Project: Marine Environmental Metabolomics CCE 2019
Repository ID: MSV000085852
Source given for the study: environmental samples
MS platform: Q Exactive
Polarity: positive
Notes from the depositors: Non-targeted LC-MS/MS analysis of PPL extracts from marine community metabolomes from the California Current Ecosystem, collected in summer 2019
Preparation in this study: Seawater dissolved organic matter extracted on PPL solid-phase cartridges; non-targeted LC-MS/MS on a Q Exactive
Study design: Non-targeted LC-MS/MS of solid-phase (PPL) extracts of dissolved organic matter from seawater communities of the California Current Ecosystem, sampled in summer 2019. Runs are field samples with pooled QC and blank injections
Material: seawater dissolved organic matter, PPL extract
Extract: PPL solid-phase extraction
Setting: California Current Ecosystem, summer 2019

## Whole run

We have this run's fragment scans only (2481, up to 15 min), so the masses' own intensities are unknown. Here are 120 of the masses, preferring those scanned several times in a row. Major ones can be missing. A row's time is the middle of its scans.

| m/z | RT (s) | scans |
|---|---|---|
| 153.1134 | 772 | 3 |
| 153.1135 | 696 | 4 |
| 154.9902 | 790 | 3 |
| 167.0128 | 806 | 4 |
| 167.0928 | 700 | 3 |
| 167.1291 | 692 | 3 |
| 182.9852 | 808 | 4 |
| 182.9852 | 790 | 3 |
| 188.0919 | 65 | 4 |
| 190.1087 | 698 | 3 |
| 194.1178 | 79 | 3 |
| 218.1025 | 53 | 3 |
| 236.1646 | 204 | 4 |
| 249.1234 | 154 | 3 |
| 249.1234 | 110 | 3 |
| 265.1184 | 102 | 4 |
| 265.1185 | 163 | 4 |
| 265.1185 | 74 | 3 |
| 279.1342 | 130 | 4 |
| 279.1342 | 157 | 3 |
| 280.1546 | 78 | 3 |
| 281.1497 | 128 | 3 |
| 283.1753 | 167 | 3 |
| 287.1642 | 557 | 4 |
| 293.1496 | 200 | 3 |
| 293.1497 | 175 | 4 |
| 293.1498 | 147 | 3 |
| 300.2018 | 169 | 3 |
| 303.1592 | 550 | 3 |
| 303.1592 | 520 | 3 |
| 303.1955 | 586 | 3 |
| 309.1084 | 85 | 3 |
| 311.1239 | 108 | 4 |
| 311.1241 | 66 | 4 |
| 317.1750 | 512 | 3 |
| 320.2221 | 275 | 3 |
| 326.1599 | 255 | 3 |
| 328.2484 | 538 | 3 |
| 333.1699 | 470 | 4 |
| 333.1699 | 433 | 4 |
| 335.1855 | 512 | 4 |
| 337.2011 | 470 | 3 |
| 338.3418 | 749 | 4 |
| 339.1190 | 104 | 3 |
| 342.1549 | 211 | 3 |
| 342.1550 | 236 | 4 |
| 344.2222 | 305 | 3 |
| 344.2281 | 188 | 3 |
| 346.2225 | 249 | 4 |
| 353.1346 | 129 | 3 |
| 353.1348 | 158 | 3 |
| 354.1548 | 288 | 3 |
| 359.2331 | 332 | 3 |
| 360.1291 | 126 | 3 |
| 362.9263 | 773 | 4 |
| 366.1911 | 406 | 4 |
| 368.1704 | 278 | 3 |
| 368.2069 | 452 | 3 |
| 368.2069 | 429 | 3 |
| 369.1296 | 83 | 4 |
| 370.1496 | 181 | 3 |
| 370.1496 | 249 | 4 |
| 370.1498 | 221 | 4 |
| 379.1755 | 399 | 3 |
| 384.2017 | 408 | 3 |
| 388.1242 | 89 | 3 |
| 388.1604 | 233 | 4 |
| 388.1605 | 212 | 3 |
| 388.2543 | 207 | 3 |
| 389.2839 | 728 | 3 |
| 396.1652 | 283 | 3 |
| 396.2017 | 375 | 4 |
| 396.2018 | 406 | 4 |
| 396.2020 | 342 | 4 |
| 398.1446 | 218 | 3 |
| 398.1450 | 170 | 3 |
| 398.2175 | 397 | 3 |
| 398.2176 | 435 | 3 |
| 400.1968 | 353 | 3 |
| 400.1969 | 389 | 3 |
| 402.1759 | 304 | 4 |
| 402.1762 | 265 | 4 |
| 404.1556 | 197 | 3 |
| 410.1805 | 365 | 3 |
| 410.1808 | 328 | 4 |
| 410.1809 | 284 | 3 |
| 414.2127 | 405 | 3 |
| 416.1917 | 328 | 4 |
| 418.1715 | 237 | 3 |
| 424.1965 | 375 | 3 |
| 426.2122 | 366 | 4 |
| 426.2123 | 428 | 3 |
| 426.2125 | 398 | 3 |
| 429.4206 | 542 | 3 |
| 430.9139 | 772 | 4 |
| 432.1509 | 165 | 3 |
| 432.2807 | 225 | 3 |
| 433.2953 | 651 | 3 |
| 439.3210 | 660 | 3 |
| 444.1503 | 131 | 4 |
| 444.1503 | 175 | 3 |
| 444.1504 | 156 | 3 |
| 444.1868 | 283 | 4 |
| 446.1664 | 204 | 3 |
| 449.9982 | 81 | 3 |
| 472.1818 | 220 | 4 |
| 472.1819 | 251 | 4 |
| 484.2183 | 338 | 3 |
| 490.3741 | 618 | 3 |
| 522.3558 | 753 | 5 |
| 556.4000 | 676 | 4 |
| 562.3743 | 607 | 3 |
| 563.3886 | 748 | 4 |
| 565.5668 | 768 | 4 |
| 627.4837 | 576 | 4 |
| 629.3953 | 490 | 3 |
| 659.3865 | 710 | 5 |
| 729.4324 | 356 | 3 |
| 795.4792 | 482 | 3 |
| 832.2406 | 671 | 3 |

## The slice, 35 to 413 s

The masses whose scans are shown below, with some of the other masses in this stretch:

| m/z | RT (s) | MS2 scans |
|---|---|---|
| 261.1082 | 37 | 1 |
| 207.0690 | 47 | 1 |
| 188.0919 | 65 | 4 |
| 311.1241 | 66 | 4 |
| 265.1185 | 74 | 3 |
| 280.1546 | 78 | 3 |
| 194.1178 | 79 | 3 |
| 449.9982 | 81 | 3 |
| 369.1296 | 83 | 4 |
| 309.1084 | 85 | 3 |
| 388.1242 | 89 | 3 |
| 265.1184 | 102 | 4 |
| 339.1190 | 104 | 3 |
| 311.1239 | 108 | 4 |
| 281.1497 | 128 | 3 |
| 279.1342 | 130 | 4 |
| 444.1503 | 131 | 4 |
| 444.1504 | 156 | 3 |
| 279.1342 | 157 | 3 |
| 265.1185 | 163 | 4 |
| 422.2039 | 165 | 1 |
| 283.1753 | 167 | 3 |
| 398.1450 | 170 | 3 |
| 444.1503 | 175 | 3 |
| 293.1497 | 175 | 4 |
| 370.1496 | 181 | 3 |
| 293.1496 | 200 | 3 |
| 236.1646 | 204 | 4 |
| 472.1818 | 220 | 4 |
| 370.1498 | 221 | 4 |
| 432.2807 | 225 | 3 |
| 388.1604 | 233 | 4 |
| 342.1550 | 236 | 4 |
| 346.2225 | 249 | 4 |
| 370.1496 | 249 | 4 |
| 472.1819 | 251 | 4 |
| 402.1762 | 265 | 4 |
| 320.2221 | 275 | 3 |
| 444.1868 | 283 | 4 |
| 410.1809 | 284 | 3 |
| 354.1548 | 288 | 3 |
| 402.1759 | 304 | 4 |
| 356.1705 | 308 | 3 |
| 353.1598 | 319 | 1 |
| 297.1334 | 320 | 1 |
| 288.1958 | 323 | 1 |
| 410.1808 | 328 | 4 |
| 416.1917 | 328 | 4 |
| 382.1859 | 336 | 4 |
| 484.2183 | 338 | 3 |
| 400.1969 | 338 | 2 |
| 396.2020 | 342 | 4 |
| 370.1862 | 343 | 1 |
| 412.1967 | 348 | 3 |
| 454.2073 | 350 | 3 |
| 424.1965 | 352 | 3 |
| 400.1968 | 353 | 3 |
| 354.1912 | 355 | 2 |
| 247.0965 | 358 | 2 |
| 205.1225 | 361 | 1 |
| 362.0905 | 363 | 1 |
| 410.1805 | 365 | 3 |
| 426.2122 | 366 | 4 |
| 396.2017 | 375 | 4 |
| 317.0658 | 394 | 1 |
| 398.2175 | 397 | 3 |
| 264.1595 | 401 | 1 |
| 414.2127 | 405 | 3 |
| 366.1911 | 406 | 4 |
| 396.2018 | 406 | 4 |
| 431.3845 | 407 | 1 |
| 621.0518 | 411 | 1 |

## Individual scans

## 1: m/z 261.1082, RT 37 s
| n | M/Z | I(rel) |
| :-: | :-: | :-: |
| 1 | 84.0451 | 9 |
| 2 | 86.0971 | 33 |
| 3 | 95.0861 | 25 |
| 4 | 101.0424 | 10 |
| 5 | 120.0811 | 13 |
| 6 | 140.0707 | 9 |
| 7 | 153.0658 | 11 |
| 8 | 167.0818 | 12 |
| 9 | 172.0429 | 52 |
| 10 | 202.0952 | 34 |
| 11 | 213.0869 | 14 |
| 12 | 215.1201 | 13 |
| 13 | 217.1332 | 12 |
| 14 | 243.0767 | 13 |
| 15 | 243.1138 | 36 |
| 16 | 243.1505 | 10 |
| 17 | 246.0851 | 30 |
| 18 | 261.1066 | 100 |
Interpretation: C10H17N2O6+; most likely C10H16N2O6 as [M+H]+. No structure assigned. Likely class: Carboxylic acids and derivatives. This scan alone may not settle the call.
Fragment ions: m/z 261.1066 precursor | m/z 246.0851 C9H14N2O6+• | m/z 167.0818 C8H11N2O2+ loss of C2H6O4 | m/z 153.0658 C7H9N2O2+ | m/z 140.0707 C7H10NO2+ | m/z 120.0811 C8H10N+ | m/z 95.0861 C7H11+ | m/z 86.0971 C5H12N+ | m/z 84.0451 C4H6NO+
Ranked candidates for C10H16N2O6 [M+H]+: COC1=C(N)CC(O)(CO)C(O)C1=NCC(=O)O (in silico) (0.11) | COC1=C(N)C(O)C(O)(CO)CC1=NCC(=O)O (in silico) (0.06) | other (0.83)

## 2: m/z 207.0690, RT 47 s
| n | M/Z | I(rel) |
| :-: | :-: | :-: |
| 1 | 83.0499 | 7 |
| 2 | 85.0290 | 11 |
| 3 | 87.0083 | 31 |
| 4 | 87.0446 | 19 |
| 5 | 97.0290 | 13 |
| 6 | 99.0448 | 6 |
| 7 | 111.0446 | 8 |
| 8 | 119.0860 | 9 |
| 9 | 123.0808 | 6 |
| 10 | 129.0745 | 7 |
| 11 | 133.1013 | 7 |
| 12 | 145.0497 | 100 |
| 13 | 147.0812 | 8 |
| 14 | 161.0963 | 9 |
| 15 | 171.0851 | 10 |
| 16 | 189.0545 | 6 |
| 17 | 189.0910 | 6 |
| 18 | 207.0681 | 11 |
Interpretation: Tentative composition C8H15O4S+.
Fragment ions: m/z 207.0681 precursor | m/z 145.0497 C6H9O4+ loss of C2H6S | m/z 129.0745 C7H13S+ loss of CH2O4 | m/z 123.0808 C8H11O+ | m/z 111.0446 C6H7O2+ | m/z 99.0448 C5H7O2+ | m/z 97.0290 C5H5O2+ | m/z 87.0446 C4H7O2+ | m/z 87.0083 C3H3O3+ | m/z 85.0290 C4H5O2+ | m/z 83.0499 C5H7O+

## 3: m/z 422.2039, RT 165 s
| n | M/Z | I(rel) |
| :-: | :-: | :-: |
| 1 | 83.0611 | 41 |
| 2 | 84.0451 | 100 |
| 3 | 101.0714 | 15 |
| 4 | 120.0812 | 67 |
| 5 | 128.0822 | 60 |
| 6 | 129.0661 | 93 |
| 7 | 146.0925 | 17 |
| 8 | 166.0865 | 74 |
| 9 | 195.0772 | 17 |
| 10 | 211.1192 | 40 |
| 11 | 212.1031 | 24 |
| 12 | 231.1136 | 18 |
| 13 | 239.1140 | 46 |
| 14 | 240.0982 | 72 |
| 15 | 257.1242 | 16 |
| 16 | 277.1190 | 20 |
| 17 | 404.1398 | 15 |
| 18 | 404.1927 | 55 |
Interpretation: Likely Gln-Gln-Phe, NC(=O)CCC(N)C(=O)NC(CCC(N)=O)C(=O)NC(Cc1ccccc1)C(=O)O or a close isomer (C19H27N5O6, [M+H]+).
Fragment ions: m/z 277.1190 C14H17N2O4+ | m/z 240.0982 C10H14N3O4+ | m/z 239.1140 C10H15N4O3+ | m/z 231.1136 C13H15N2O2+ | m/z 212.1031 C9H14N3O3+ | m/z 195.0772 C9H11N2O3+ | m/z 166.0865 C9H12NO2+ | m/z 146.0925 C5H12N3O2+ | m/z 129.0661 C5H9N2O2+ | m/z 128.0822 C5H10N3O+ | m/z 120.0812 C8H10N+ | m/z 101.0714 C4H9N2O+ | m/z 84.0451 C4H6NO+ | m/z 83.0611 C4H7N2+

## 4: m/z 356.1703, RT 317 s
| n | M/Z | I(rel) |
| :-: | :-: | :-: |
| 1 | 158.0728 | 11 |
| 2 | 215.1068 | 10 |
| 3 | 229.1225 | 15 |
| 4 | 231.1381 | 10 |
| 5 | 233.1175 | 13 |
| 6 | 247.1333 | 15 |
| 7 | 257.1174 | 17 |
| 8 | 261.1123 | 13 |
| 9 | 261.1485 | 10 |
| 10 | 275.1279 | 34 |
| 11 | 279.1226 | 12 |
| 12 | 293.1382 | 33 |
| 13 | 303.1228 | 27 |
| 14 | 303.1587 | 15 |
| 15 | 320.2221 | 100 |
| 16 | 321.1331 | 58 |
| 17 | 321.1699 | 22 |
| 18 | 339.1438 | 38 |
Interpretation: C17H26NO7+; most likely C17H22O7 as [M+NH4]+. No structure assigned.

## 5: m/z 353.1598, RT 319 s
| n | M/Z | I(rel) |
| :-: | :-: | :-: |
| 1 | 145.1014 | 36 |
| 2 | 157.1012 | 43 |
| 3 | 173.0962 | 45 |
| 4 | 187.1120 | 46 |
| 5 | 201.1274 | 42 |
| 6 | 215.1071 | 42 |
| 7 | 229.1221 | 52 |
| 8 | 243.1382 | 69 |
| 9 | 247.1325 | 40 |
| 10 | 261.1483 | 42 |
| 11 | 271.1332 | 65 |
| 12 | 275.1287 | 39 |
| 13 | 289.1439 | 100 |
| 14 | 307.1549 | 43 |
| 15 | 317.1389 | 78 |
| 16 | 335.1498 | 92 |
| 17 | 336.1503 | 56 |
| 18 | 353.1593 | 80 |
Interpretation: C18H25O7+; most likely C18H24O7 as [M+H]+. No structure assigned.
Fragment ions: m/z 353.1593 precursor | m/z 335.1498 C18H23O6+ loss of H2O | m/z 317.1389 C18H21O5+ loss of 2 H2O | m/z 307.1549 C17H23O5+ loss of CH2O2 | m/z 289.1439 C17H21O4+ loss of CH2O2 + H2O | m/z 275.1287 C16H19O4+ loss of C2H6O3 | m/z 271.1332 C17H19O3+ | m/z 243.1382 C16H19O2+ | m/z 215.1071 C14H15O2+ | m/z 201.1274 C14H17O+ | m/z 187.1120 C13H15O+ | m/z 173.0962 C12H13O+ | m/z 157.1012 C12H13+

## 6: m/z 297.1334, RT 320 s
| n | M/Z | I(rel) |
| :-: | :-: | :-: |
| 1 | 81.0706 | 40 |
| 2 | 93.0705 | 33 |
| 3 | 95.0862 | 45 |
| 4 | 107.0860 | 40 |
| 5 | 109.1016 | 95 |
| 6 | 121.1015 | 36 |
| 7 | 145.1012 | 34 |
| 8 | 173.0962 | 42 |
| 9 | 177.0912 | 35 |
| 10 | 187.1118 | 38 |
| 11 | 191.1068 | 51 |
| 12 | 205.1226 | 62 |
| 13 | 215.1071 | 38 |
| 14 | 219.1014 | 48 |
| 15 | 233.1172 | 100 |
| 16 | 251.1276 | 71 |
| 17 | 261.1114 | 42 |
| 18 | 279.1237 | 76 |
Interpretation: C15H21O6+; most likely C15H20O6 as [M+H]+. No structure assigned.
Fragment ions: m/z 279.1237 C15H19O5+ loss of H2O | m/z 215.1071 C14H15O2+ | m/z 205.1226 C13H17O2+ loss of C2H4O4 | m/z 191.1068 C12H15O2+ | m/z 187.1118 C13H15O+ | m/z 177.0912 C11H13O2+ | m/z 173.0962 C12H13O+ | m/z 121.1015 C9H13+ | m/z 109.1016 C8H13+ | m/z 107.0860 C8H11+ | m/z 95.0862 C7H11+ | m/z 93.0705 C7H9+ | m/z 81.0706 C6H9+

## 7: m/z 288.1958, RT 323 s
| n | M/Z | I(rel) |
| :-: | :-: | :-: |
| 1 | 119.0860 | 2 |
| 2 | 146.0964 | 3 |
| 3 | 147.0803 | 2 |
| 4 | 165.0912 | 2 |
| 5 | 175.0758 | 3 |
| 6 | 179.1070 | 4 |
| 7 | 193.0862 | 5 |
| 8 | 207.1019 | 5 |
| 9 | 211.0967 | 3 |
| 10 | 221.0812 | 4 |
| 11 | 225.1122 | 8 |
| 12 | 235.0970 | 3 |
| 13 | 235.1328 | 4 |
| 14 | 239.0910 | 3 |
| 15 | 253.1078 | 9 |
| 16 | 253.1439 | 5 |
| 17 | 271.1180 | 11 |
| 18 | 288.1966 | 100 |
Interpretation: Tentative composition C18H26NO2+. This spectrum alone may not be enough to confirm it.

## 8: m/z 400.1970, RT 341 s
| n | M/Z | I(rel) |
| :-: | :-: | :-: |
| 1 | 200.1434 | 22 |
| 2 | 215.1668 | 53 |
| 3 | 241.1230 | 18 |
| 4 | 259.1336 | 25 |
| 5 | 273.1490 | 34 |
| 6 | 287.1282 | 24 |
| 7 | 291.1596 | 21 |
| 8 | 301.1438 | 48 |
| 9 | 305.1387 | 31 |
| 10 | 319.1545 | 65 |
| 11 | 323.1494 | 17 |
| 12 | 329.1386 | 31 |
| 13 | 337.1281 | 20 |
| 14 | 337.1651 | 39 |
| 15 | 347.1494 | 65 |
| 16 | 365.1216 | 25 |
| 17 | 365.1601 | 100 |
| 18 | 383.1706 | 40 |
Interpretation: Ion formula C19H30NO8+; adduct and structure open.
Fragment ions: m/z 383.1706 C19H27O8+ loss of NH3 | m/z 365.1601 C19H25O7+ loss of H2O + NH3 | m/z 347.1494 C19H23O6+ loss of 2 H2O + NH3 | m/z 337.1651 C18H25O6+ loss of CH5NO2 | m/z 323.1494 C17H23O6+ loss of C2H7NO2 | m/z 319.1545 C18H23O5+ | m/z 305.1387 C17H21O5+ | m/z 301.1438 C18H21O4+ | m/z 291.1596 C17H23O4+ | m/z 287.1282 C17H19O4+ | m/z 273.1490 C17H21O3+ | m/z 259.1336 C16H19O3+ | m/z 241.1230 C16H17O2+ | m/z 200.1434 C14H18N+

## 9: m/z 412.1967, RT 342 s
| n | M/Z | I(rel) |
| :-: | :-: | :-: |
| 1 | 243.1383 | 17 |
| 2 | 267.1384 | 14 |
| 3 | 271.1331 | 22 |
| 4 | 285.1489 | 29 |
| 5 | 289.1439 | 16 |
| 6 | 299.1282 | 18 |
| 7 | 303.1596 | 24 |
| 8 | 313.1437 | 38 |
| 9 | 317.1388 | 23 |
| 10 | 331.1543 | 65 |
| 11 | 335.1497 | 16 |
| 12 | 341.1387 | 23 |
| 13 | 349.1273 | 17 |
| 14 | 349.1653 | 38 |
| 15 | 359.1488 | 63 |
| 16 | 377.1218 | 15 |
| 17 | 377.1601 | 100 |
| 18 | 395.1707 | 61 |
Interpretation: C20H30NO8+; most likely C20H26O8 as [M+NH4]+. No structure assigned.
Fragment ions: m/z 395.1707 C20H27O8+ loss of NH3 | m/z 377.1601 C20H25O7+ loss of H2O + NH3 | m/z 349.1653 C19H25O6+ loss of CH5NO2 | m/z 335.1497 C18H23O6+ loss of C2H7NO2 | m/z 317.1388 C18H21O5+ | m/z 303.1596 C18H23O4+ | m/z 299.1282 C18H19O4+ | m/z 289.1439 C17H21O4+ | m/z 285.1489 C18H21O3+ | m/z 271.1331 C17H19O3+ | m/z 267.1384 C18H19O2+ | m/z 243.1383 C16H19O2+

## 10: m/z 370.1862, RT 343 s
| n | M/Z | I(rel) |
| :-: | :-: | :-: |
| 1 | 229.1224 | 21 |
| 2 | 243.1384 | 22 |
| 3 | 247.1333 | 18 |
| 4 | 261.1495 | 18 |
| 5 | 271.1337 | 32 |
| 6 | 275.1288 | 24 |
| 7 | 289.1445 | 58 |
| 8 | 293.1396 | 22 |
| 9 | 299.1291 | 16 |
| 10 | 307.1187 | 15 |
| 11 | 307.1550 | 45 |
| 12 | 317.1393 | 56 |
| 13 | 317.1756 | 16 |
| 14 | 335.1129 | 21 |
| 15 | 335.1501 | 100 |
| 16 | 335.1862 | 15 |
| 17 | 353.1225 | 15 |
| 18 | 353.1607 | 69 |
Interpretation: C18H28NO7+; most likely C18H24O7 as [M+NH4]+. No structure assigned.
Fragment ions: m/z 353.1607 C18H25O7+ loss of NH3 | m/z 335.1501 C18H23O6+ loss of H2O + NH3 | m/z 317.1393 C18H21O5+ loss of 2 H2O + NH3 | m/z 307.1550 C17H23O5+ loss of CH5NO2 | m/z 307.1187 C16H19O6+ | m/z 299.1291 C18H19O4+ | m/z 293.1396 C16H21O5+ loss of C2H7NO2 | m/z 289.1445 C17H21O4+ | m/z 275.1288 C16H19O4+ | m/z 271.1337 C17H19O3+ | m/z 261.1495 C16H21O3+ | m/z 247.1333 C15H19O3+ | m/z 243.1384 C16H19O2+ | m/z 229.1224 C15H17O2+

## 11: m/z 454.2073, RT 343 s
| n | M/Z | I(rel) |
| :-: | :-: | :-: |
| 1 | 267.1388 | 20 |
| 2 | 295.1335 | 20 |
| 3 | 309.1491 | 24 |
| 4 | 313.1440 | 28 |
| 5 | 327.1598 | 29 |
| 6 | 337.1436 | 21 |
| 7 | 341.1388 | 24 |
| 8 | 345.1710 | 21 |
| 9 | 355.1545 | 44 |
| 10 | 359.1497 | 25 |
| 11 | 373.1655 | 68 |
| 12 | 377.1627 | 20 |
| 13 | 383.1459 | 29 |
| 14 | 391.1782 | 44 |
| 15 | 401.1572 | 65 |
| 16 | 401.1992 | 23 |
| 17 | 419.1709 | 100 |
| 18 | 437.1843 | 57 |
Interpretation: C22H32NO9+; most likely C22H28O9 as [M+NH4]+. No structure assigned.
Fragment ions: m/z 419.1709 C22H27O8+ loss of H2O + NH3 | m/z 373.1655 C21H25O6+ | m/z 359.1497 C20H23O6+ | m/z 355.1545 C21H23O5+ | m/z 345.1710 C20H25O5+ | m/z 341.1388 C20H21O5+ | m/z 327.1598 C20H23O4+ | m/z 313.1440 C19H21O4+ | m/z 309.1491 C20H21O3+ | m/z 295.1335 C19H19O3+

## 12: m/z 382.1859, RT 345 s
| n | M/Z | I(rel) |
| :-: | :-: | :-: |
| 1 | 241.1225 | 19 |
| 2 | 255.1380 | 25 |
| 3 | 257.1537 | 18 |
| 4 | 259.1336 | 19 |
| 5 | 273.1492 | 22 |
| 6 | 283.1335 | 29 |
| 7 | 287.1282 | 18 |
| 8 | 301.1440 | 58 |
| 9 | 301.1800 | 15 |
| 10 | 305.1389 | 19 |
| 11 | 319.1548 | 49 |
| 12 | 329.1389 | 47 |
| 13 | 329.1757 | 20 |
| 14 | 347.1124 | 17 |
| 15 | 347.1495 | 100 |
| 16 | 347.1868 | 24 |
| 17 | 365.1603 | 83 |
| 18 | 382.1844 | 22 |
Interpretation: C19H28NO7+; most likely C19H24O7 as [M+NH4]+. No structure assigned.
Fragment ions: m/z 382.1844 precursor | m/z 365.1603 C19H25O7+ loss of NH3 | m/z 347.1495 C19H23O6+ loss of H2O + NH3 | m/z 329.1389 C19H21O5+ loss of 2 H2O + NH3 | m/z 319.1548 C18H23O5+ loss of CH5NO2 | m/z 305.1389 C17H21O5+ loss of C2H7NO2 | m/z 301.1440 C18H21O4+ | m/z 287.1282 C17H19O4+ | m/z 283.1335 C18H19O3+ | m/z 273.1492 C17H21O3+ | m/z 259.1336 C16H19O3+ | m/z 241.1225 C16H17O2+

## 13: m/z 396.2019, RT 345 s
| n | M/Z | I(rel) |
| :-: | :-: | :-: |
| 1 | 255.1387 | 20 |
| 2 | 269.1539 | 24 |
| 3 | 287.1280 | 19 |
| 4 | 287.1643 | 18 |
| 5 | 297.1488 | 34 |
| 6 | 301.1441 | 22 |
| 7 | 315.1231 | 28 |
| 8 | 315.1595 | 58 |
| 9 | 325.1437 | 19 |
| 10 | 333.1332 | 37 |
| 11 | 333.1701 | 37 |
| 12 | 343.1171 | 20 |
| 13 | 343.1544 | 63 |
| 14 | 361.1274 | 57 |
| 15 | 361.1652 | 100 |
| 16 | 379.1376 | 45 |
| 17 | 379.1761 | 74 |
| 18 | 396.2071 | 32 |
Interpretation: C20H30NO7+; most likely C20H26O7 as [M+NH4]+. No structure assigned.
Fragment ions: m/z 396.2071 precursor | m/z 379.1761 C20H27O7+ loss of NH3 | m/z 361.1652 C20H25O6+ loss of H2O + NH3 | m/z 343.1544 C20H23O5+ loss of 2 H2O + NH3 | m/z 333.1701 C19H25O5+ loss of CH5NO2 | m/z 315.1595 C19H23O4+ | m/z 315.1231 C18H19O5+ | m/z 301.1441 C18H21O4+ | m/z 297.1488 C19H21O3+ | m/z 269.1539 C18H21O2+ | m/z 255.1387 C17H19O2+

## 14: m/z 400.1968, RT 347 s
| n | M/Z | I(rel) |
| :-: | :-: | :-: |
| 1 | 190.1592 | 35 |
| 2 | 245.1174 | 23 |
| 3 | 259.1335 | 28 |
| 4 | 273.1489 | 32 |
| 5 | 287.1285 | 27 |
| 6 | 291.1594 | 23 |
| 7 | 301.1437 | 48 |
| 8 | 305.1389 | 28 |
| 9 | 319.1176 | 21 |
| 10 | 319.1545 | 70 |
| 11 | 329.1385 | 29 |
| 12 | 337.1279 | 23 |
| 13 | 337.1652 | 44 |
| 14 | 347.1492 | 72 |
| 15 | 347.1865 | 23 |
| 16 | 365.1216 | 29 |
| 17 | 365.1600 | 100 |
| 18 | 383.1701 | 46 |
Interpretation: Ion formula C19H30NO8+; adduct and structure open.
Fragment ions: m/z 365.1600 C19H25O7+ loss of H2O + NH3 | m/z 337.1652 C18H25O6+ loss of CH5NO2 | m/z 319.1545 C18H23O5+ | m/z 305.1389 C17H21O5+ | m/z 291.1594 C17H23O4+ | m/z 287.1285 C17H19O4+ | m/z 273.1489 C17H21O3+ | m/z 259.1335 C16H19O3+ | m/z 190.1592 C13H20N+

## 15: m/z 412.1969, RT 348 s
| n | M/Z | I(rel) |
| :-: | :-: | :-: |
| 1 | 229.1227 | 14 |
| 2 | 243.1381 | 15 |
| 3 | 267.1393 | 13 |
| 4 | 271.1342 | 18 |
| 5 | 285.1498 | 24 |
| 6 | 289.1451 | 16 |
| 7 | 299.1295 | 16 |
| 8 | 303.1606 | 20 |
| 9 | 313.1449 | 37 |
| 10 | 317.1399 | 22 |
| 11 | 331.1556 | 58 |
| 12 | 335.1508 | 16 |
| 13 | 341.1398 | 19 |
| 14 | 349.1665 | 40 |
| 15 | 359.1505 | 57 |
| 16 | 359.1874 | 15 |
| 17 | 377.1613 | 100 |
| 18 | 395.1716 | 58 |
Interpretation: C20H30NO8+; most likely C20H26O8 as [M+NH4]+. No structure assigned.
Fragment ions: m/z 395.1716 C20H27O8+ loss of NH3 | m/z 377.1613 C20H25O7+ loss of H2O + NH3 | m/z 359.1505 C20H23O6+ loss of 2 H2O + NH3 | m/z 349.1665 C19H25O6+ loss of CH5NO2 | m/z 341.1398 C20H21O5+ | m/z 335.1508 C18H23O6+ loss of C2H7NO2 | m/z 331.1556 C19H23O5+ | m/z 317.1399 C18H21O5+ | m/z 313.1449 C19H21O4+ | m/z 303.1606 C18H23O4+ | m/z 299.1295 C18H19O4+ | m/z 289.1451 C17H21O4+ | m/z 285.1498 C18H21O3+ | m/z 271.1342 C17H19O3+ | m/z 267.1393 C18H19O2+ | m/z 243.1381 C16H19O2+ | m/z 229.1227 C15H17O2+

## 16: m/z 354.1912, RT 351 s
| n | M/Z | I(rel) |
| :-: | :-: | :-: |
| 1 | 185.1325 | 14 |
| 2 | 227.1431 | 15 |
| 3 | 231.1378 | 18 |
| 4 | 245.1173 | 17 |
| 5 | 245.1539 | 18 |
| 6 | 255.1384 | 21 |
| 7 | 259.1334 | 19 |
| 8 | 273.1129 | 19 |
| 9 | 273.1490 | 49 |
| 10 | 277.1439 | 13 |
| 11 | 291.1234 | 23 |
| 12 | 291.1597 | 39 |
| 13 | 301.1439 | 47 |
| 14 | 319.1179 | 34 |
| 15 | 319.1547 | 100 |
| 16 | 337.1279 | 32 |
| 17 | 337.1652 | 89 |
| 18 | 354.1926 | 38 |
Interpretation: C18H28NO6+; most likely C18H24O6 as [M+NH4]+. No structure assigned.
Fragment ions: m/z 354.1926 precursor | m/z 337.1652 C18H25O6+ loss of NH3 | m/z 319.1547 C18H23O5+ loss of H2O + NH3 | m/z 301.1439 C18H21O4+ loss of 2 H2O + NH3 | m/z 291.1597 C17H23O4+ loss of CH5NO2 | m/z 291.1234 C16H19O5+ | m/z 277.1439 C16H21O4+ loss of C2H7NO2 | m/z 273.1490 C17H21O3+ | m/z 273.1129 C16H17O4+ | m/z 259.1334 C16H19O3+ | m/z 255.1384 C17H19O2+ | m/z 245.1539 C16H21O2+ | m/z 245.1173 C15H17O3+ | m/z 227.1431 C16H19O+ | m/z 185.1325 C14H17+

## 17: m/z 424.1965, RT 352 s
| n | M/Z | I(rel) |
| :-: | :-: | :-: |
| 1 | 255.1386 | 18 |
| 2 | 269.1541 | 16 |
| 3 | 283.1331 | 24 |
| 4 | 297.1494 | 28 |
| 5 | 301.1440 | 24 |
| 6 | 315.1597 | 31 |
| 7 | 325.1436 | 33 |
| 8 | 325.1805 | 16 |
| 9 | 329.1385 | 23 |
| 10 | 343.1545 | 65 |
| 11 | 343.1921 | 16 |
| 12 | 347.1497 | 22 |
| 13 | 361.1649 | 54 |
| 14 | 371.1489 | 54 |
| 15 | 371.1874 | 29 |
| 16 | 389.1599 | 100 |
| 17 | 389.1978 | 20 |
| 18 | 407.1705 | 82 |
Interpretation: C21H30NO8+; most likely C21H26O8 as [M+NH4]+. No structure assigned.
Fragment ions: m/z 407.1705 C21H27O8+ loss of NH3 | m/z 389.1599 C21H25O7+ loss of H2O + NH3 | m/z 361.1649 C20H25O6+ loss of CH5NO2 | m/z 347.1497 C19H23O6+ loss of C2H7NO2 | m/z 343.1545 C20H23O5+ | m/z 315.1597 C19H23O4+ | m/z 301.1440 C18H21O4+ | m/z 297.1494 C19H21O3+ | m/z 283.1331 C18H19O3+ | m/z 269.1541 C18H21O2+ | m/z 255.1386 C17H19O2+

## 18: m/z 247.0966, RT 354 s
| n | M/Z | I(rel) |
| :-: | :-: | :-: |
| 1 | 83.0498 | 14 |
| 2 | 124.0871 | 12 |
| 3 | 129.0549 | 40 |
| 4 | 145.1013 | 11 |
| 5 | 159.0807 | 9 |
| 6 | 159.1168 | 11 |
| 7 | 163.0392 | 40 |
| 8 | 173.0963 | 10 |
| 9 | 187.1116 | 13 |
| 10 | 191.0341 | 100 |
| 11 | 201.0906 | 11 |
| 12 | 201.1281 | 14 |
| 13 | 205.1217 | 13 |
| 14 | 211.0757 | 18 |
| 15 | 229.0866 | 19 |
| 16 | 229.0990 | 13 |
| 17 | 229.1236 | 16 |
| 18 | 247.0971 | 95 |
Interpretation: Ion formula C14H15O4+; adduct and structure open.
Fragment ions: m/z 247.0971 precursor | m/z 229.0866 C14H13O3+ loss of H2O | m/z 211.0757 C14H11O2+ loss of 2 H2O | m/z 191.0341 C10H7O4+ loss of C4H8 | m/z 173.0963 C12H13O+ loss of C2H2O3 | m/z 163.0392 C9H7O3+ loss of C5H8O | m/z 159.1168 C12H15+ loss of C2O4 | m/z 159.0807 C11H11O+ loss of C3H4O3 | m/z 129.0549 C6H9O3+ | m/z 83.0498 C5H7O+

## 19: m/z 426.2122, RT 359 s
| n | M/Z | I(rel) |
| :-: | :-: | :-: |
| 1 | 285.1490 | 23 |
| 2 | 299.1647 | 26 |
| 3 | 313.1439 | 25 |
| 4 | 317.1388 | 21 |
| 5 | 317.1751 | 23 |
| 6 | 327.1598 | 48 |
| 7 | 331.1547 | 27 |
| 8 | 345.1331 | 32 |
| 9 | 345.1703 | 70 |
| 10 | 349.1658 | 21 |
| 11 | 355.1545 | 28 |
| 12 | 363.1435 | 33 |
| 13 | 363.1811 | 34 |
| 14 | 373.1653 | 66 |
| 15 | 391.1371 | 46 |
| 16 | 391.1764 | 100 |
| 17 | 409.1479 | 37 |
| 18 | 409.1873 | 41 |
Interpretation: C21H32NO8+; most likely C21H28O8 as [M+NH4]+. No structure assigned.
Fragment ions: m/z 409.1873 C21H29O8+ loss of NH3 | m/z 391.1764 C21H27O7+ loss of H2O + NH3 | m/z 373.1653 C21H25O6+ loss of 2 H2O + NH3 | m/z 363.1811 C20H27O6+ loss of CH5NO2 | m/z 355.1545 C21H23O5+ | m/z 349.1658 C19H25O6+ loss of C2H7NO2 | m/z 345.1703 C20H25O5+ | m/z 331.1547 C19H23O5+ | m/z 327.1598 C20H23O4+ | m/z 317.1751 C19H25O4+ | m/z 317.1388 C18H21O5+ | m/z 313.1439 C19H21O4+ | m/z 299.1647 C19H23O3+ | m/z 285.1490 C18H21O3+

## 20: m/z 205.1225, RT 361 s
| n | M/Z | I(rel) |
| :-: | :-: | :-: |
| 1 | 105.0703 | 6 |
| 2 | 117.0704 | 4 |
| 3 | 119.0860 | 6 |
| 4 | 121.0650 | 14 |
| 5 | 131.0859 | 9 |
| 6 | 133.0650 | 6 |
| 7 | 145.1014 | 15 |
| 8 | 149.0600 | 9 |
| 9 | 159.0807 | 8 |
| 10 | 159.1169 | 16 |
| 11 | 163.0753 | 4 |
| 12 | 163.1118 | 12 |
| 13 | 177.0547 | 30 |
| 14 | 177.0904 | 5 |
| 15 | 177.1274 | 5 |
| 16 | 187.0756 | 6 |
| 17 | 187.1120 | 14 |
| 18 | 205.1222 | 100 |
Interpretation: Ion formula C13H17O2+; adduct and structure open.
Fragment ions: m/z 205.1222 precursor | m/z 187.1120 C13H15O+ loss of H2O | m/z 177.1274 C12H17O+ loss of CO | m/z 163.1118 C11H15O+ loss of C2H2O | m/z 163.0753 C10H11O2+ loss of C3H6 | m/z 159.1169 C12H15+ loss of CH2O2 | m/z 159.0807 C11H11O+ loss of C2H6O | m/z 149.0600 C9H9O2+ loss of C4H8 | m/z 133.0650 C9H9O+ loss of C4H8O | m/z 131.0859 C10H11+ loss of C3H6O2 | m/z 121.0650 C8H9O+ loss of C5H8O | m/z 119.0860 C9H11+ loss of C4H6O2 | m/z 117.0704 C9H9+ loss of C4H8O2 | m/z 105.0703 C8H9+

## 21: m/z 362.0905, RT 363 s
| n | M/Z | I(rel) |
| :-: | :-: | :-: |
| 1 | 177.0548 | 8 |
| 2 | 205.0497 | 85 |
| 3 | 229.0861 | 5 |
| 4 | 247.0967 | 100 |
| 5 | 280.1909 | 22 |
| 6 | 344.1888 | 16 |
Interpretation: Ion formula C14H20NO8S+; adduct and structure open. Another ion of the same compound would help confirm this. Some main peaks are unassigned, so the spectrum may be mixed.

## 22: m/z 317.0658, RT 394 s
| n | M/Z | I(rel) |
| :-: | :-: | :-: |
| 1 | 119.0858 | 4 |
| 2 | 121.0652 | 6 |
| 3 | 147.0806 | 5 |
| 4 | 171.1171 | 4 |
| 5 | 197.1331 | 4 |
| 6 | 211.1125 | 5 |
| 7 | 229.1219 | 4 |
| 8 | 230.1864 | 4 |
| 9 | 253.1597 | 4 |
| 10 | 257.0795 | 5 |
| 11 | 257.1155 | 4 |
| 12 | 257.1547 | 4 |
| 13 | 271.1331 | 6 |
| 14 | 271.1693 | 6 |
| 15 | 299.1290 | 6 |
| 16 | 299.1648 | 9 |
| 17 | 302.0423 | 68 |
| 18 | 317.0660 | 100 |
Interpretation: Fragments with one fitting formula: 147.0806 C10H11O+, 121.0652 C8H9O+. Formula: undetermined. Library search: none.

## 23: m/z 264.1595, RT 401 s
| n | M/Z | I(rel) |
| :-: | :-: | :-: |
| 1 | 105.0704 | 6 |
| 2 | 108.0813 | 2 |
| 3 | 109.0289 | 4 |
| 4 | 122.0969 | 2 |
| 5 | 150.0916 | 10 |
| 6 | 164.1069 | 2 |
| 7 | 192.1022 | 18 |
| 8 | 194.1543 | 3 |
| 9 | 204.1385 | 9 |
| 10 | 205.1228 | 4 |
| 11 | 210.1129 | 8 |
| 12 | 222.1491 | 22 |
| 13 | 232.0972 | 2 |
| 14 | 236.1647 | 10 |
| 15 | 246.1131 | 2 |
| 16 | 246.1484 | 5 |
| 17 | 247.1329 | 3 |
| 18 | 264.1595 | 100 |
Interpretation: C15H22NO3+; most likely C15H21NO3 as [M+H]+. No structure assigned.
Fragment ions: m/z 264.1595 precursor | m/z 236.1647 C14H22NO2+ loss of CO | m/z 222.1491 C13H20NO2+ loss of C2H2O | m/z 210.1129 C11H16NO3+ loss of C4H6 | m/z 205.1228 C13H17O2+ loss of C2H5NO | m/z 204.1385 C13H18NO+ loss of C2H4O2 | m/z 194.1543 C12H20NO+ loss of C3H2O2 | m/z 192.1022 C11H14NO2+ loss of C4H8O | m/z 164.1069 C10H14NO+ | m/z 150.0916 C9H12NO+ | m/z 122.0969 C8H12N+ | m/z 109.0289 C6H5O2+ | m/z 108.0813 C7H10N+ | m/z 105.0704 C8H9+

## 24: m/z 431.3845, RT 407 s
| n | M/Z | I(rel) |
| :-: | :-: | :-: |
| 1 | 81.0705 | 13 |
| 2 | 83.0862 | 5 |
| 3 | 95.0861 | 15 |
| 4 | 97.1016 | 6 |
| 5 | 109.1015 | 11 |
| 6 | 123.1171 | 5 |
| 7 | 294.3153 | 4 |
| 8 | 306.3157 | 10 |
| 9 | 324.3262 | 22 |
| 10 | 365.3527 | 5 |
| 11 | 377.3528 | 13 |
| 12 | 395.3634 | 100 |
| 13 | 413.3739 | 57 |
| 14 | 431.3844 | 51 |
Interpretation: C24H51N2O4+; most likely C24H50N2O4 as [M+H]+. No structure assigned.

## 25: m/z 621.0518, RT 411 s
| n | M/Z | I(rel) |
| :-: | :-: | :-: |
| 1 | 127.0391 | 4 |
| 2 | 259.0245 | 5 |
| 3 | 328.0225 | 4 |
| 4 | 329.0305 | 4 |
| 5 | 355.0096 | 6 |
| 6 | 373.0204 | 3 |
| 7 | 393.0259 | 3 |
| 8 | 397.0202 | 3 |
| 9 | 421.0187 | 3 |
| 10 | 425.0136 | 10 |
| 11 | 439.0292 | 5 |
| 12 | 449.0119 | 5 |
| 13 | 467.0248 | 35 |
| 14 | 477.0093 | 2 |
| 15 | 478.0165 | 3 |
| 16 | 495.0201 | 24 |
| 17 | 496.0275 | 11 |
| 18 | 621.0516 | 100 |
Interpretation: Fragments with one fitting formula: 127.0391 C6H7O3+. Formula: undetermined. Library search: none.

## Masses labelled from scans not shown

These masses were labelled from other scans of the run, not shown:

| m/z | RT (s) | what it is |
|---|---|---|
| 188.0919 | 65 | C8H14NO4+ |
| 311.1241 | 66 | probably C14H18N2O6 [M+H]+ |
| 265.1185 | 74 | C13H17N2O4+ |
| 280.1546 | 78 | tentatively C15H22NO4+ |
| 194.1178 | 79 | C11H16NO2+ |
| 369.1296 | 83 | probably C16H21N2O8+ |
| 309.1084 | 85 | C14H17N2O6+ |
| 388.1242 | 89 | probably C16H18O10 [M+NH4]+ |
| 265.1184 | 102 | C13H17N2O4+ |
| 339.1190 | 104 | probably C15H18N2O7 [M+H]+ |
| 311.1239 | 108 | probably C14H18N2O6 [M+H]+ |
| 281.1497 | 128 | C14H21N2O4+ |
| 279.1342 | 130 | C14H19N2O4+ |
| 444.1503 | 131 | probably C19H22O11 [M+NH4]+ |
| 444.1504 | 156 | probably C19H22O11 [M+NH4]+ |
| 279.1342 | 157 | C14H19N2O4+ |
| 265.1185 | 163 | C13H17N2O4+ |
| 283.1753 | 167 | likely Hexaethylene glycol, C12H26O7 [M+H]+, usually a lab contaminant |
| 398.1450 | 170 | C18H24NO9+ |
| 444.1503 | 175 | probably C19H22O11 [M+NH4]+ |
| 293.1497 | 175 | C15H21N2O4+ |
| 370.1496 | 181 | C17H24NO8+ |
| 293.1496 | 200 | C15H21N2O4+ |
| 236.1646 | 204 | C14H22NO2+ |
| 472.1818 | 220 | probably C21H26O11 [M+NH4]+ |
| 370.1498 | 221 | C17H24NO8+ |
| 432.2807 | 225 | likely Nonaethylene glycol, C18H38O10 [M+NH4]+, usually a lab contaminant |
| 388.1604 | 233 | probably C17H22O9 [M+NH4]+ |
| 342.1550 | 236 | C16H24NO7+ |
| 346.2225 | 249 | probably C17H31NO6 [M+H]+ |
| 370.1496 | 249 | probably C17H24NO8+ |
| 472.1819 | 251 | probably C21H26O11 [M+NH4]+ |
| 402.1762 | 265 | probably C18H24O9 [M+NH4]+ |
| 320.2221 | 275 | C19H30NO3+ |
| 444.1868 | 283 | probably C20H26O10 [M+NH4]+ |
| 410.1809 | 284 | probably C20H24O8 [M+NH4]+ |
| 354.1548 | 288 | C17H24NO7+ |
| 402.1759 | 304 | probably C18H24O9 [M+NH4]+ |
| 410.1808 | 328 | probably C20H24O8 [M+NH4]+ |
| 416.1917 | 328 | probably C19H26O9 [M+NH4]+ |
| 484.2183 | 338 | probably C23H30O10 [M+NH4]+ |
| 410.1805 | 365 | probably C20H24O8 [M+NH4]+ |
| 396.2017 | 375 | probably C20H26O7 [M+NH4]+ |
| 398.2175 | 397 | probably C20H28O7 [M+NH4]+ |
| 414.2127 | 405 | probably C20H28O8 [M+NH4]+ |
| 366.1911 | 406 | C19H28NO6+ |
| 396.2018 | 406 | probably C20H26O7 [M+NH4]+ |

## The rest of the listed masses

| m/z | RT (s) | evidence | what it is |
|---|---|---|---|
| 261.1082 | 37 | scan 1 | probably C10H16N2O6 [M+H]+ |
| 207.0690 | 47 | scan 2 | tentatively C8H15O4S+ |
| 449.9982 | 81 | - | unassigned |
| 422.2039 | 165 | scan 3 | likely Gln-Gln-Phe or an isomer, C19H27N5O6 [M+H]+ |
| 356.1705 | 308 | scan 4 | probably C17H22O7 [M+NH4]+ |
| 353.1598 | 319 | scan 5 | probably C18H24O7 [M+H]+ |
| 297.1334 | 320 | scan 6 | probably C15H20O6 [M+H]+ |
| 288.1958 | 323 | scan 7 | tentatively C18H26NO2+ |
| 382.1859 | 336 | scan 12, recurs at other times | probably C19H24O7 [M+NH4]+ (perhaps background, or a peak's tail) |
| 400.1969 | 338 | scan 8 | C19H30NO8+ |
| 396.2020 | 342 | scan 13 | probably C20H26O7 [M+NH4]+ |
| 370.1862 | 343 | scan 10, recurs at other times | probably C18H24O7 [M+NH4]+ (perhaps background, or a peak's tail) |
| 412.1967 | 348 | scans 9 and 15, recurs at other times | probably C20H26O8 [M+NH4]+ (perhaps background, or a peak's tail) |
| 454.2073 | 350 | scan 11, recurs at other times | probably C22H28O9 [M+NH4]+ (perhaps background, or a peak's tail) |
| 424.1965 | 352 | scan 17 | probably C21H26O8 [M+NH4]+ |
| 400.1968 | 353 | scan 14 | C19H30NO8+ |
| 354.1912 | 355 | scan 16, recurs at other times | probably C18H24O6 [M+NH4]+ (perhaps background, or a peak's tail) |
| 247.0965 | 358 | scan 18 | C14H15O4+ |
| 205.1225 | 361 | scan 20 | C13H17O2+ |
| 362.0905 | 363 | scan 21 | probably C14H20NO8S+ (the spectrum may be mixed) |
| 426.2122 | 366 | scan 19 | probably C21H28O8 [M+NH4]+ |
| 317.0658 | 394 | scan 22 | unassigned |
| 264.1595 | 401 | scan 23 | probably C15H21NO3 [M+H]+ |
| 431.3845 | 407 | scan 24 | probably C24H50N2O4 [M+H]+ |
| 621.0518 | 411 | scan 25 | unassigned |